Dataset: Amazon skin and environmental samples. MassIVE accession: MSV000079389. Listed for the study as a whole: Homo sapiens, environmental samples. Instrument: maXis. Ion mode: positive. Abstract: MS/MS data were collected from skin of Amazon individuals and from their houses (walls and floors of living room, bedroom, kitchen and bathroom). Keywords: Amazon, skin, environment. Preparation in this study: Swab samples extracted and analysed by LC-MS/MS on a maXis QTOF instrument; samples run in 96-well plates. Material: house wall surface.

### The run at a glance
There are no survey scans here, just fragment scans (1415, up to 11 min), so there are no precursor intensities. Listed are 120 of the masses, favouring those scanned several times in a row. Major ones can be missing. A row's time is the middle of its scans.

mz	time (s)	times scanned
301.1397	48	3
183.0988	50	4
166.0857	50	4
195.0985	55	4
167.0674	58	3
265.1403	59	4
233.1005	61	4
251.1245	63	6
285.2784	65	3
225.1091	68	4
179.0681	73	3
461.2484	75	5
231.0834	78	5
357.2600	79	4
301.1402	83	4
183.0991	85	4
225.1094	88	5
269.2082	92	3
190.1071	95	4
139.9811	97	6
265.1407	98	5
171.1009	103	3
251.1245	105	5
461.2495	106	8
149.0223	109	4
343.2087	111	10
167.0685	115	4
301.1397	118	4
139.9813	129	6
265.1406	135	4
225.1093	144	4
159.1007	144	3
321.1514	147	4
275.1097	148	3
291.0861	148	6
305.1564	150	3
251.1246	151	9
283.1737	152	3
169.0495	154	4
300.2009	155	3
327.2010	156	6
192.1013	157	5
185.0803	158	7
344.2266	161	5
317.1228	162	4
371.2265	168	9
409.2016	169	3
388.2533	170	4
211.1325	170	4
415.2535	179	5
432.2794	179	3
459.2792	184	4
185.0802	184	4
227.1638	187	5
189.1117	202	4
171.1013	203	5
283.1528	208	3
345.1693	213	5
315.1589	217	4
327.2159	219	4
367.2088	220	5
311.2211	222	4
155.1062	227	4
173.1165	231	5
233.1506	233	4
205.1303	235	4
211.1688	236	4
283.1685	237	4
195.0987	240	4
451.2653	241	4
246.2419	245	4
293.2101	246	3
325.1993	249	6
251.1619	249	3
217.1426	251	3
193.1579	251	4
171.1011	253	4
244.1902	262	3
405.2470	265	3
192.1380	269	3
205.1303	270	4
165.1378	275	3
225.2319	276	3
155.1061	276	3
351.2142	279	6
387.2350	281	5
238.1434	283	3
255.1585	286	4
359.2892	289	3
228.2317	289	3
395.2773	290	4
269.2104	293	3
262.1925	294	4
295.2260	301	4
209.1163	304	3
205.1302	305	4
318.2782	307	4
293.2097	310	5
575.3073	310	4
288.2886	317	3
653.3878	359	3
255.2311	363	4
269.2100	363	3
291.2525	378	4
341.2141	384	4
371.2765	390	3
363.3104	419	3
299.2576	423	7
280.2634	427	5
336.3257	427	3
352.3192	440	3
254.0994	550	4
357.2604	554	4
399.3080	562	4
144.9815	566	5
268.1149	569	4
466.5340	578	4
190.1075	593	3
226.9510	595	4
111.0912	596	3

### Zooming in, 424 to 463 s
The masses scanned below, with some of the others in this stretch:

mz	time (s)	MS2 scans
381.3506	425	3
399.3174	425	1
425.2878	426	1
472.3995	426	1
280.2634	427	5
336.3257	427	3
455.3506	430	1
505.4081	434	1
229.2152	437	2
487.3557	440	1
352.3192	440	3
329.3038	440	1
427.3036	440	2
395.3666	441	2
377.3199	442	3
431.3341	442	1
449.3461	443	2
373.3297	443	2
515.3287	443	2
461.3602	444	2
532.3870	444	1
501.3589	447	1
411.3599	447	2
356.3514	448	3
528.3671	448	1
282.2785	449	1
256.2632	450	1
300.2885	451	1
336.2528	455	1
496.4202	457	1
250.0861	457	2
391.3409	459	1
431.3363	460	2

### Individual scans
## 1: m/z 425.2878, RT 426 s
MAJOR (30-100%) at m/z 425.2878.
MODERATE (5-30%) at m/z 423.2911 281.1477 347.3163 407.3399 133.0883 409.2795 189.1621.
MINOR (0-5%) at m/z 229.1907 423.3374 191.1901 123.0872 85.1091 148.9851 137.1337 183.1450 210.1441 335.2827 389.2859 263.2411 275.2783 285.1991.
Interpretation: Ion formula probably C22H42NaO6+.

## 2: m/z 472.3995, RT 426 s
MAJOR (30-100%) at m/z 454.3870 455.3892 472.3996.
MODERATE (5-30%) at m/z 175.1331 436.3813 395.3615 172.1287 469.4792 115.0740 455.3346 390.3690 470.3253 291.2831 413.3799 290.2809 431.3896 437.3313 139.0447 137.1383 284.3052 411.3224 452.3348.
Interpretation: The ion is C27H54NO5+.

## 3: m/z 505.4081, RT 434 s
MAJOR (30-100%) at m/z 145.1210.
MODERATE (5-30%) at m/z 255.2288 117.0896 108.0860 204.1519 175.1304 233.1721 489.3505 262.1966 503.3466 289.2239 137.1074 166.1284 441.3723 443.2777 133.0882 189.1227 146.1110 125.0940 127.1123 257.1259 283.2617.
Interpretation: Ion formula probably C28H57O7+. This scan alone may not settle the call.

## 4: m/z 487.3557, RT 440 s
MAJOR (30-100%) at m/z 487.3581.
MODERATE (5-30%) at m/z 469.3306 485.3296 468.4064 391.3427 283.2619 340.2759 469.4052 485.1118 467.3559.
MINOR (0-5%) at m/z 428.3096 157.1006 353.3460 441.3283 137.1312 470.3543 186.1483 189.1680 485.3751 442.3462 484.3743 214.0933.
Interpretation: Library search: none. Formula: undetermined. Small ions: 157.1006 C12H13+.

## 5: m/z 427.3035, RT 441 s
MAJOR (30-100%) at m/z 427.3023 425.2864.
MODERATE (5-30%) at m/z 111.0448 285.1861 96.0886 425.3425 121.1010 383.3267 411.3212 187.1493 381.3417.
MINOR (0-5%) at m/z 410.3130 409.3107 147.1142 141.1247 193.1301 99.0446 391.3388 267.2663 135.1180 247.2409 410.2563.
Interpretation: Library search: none. Formula: undetermined. Small ions: 121.1010 C9H13+, 111.0448 C6H7O2+, 99.0446 C5H7O2+.

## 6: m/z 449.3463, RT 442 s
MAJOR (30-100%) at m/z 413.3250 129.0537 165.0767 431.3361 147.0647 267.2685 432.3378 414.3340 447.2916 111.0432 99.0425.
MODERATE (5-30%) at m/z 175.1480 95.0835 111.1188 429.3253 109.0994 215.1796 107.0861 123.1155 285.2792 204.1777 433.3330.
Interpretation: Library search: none. Candidate ion formulas, none certain: C24H49O7+, score 0.88. Top candidate: [M+H]+ of C24H48O7. If C24H49O7+: fragment formulas: 431.3361 C24H47O6+, 413.3250 C24H45O5+, 285.2792 C18H37O2+, 267.2685 C18H35O+, 215.1796 C16H23+, 175.1480 C13H19+, 165.0767 C6H13O5+, 147.0647 C6H11O4+, 129.0537 C6H9O3+, 111.0432 C6H7O2+, 107.0861 C8H11+. Neutral losses: H2O to 431.3361, 2 H2O to 413.3250.

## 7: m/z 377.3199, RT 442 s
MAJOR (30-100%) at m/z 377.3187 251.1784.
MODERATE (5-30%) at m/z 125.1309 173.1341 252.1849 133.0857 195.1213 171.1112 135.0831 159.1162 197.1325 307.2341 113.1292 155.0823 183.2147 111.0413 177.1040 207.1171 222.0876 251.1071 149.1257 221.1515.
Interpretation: Ion formula probably C28H41+. This scan alone may not settle the call.

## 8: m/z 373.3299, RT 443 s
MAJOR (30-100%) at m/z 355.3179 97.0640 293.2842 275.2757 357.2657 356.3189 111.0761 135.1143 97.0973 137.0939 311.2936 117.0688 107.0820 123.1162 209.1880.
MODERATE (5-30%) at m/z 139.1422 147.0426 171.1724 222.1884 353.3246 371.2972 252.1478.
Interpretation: Ion formula probably C22H45O4+. This scan alone may not settle the call. Much of the strong signal is not assigned to this ion.

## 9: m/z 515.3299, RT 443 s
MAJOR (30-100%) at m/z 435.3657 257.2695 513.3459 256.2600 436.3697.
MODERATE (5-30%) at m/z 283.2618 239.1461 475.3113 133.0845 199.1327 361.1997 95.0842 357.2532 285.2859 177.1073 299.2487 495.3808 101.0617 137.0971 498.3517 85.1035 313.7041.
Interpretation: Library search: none. Formula: undetermined. Small ions: 137.0971 C9H13O+.

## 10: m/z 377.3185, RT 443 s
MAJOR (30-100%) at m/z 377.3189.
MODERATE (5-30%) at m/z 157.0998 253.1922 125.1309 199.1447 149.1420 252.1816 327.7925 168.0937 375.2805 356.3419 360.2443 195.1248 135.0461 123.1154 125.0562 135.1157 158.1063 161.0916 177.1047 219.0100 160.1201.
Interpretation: Ion formula probably C28H41+. This scan alone may not settle the call.

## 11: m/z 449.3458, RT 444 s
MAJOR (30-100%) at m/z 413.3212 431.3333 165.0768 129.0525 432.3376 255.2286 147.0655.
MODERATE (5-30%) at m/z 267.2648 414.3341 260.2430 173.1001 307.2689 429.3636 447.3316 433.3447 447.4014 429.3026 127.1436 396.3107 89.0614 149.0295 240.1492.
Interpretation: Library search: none. Formula: undetermined. Neutral losses: H2O to 431.3333.

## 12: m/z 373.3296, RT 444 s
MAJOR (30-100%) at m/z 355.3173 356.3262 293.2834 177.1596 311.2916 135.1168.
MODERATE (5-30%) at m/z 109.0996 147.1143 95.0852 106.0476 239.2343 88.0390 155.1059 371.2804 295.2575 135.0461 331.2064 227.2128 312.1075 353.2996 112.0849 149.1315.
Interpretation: Ion formula probably C22H45O4+. This scan alone may not settle the call. Much of the strong signal is not assigned to this ion.

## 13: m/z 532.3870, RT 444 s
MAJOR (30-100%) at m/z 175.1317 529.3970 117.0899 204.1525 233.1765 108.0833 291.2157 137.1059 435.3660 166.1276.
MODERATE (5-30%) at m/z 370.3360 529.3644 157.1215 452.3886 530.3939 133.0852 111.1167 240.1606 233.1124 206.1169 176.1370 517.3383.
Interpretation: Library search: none. Formula: undetermined. Neutral losses: C6H10O5 to 370.3360. Small ions: 111.1167 C8H15+.

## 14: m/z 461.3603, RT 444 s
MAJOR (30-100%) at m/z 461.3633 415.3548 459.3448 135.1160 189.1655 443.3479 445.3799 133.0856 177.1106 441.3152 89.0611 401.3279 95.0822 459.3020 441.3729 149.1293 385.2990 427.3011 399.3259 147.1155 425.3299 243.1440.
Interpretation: Ion formula probably C29H49O4+. The call may need more than this one scan.

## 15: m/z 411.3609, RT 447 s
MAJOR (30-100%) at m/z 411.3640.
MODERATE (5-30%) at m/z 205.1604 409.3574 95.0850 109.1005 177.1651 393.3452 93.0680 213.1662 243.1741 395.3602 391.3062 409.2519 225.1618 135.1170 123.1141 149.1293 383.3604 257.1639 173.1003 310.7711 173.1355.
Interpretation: Ion formula probably C29H47O+. This scan alone may not settle the call.

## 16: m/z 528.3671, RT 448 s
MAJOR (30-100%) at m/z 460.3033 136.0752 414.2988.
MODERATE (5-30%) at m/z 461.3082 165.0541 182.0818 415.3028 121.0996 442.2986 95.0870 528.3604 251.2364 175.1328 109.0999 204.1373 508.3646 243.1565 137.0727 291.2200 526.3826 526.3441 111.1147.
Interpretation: Ion formula probably C32H50NO5+. This scan alone may not settle the call.
Assigned peaks: 136.0752 = C8H10NO+; 165.0541 = C9H9O3+; 175.1328 = C9H19O3+; 182.0818 = C9H12NO3+; 204.1373 = C13H18NO+; 251.2364 = C17H31O+; 291.2200 = C18H29NO2+•; 414.2988 = C26H40NO3+; 460.3033 = C27H42NO5+ (loss of C5H8)

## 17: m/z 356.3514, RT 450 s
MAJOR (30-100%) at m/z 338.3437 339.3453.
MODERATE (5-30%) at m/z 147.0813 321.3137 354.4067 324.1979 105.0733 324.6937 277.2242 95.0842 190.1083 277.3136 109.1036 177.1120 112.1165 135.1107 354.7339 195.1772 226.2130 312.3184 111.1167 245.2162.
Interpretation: Ion formula probably C22H46NO2+. Much of the strong signal is not assigned to this ion.

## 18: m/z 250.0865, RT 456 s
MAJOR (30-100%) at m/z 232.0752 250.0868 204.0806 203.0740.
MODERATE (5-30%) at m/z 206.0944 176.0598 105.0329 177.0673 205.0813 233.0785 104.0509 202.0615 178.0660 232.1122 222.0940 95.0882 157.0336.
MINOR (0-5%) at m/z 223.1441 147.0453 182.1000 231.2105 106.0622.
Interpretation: Ion C16H12NO2+, likely [M+H]+ of C16H11NO2; structure open. This scan alone may not settle the call.
Assigned peaks: 105.0329 = C7H5O+; 178.0660 = C13H8N+ (loss of C3H4O2); 203.0740 = C15H9N+•; 204.0806 = C15H10N+ (loss of CH2O2); 232.0752 = C16H10NO+ (loss of H2O); 250.0868 = C16H12NO2+ (precursor)

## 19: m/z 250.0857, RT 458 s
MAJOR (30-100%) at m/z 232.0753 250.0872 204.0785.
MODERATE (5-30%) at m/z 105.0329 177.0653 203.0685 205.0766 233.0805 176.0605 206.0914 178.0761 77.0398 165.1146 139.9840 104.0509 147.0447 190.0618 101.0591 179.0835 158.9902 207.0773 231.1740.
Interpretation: The ion is C16H12NO2+. This scan alone may not settle the call.

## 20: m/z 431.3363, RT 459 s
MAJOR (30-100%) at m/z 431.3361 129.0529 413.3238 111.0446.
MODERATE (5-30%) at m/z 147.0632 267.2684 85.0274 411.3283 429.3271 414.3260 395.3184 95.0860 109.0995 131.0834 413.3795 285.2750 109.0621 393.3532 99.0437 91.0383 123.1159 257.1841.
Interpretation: Ion formula probably C24H47O6+.

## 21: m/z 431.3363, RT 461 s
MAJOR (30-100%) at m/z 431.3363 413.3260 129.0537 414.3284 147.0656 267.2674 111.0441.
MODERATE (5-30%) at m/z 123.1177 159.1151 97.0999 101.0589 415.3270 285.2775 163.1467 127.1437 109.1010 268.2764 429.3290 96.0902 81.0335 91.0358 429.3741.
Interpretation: Ion formula probably C24H47O6+.
Assigned peaks: 81.0335 = C5H5O+; 101.0589 = C5H9O2+; 109.1010 = C8H13+; 111.0441 = C6H7O2+; 123.1177 = C9H15+; 129.0537 = C6H9O3+; 147.0656 = C6H11O4+; 267.2674 = C18H35O+; 285.2775 = C18H37O2+; 413.3260 = C24H45O5+ (loss of H2O)

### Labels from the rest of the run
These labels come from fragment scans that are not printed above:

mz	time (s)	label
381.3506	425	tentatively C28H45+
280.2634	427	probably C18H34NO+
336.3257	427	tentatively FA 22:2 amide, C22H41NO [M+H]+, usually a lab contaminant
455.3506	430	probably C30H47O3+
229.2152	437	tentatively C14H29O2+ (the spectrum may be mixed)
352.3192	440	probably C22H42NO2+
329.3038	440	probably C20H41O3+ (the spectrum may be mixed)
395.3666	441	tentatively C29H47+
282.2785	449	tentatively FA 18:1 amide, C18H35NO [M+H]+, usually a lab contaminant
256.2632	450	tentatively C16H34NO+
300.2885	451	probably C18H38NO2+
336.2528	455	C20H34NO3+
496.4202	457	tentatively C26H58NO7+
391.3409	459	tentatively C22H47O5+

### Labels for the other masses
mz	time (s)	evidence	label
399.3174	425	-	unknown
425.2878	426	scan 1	tentatively C22H42NaO6+
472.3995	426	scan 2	probably C27H54NO5+
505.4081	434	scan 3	tentatively C28H57O7+
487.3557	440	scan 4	unknown
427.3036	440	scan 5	unknown
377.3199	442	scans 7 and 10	tentatively C28H41+
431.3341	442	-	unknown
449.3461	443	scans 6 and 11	unknown
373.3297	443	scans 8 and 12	tentatively C22H45O4+ (the spectrum may be mixed)
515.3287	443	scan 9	unknown
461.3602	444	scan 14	tentatively C29H49O4+
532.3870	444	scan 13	unknown
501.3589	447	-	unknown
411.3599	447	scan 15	tentatively C29H47O+
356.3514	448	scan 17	tentatively C22H46NO2+ (the spectrum may be mixed)
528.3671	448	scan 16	tentatively C32H50NO5+
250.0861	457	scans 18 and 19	probably C16H11NO2 [M+H]+
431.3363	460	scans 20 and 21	tentatively C24H47O6+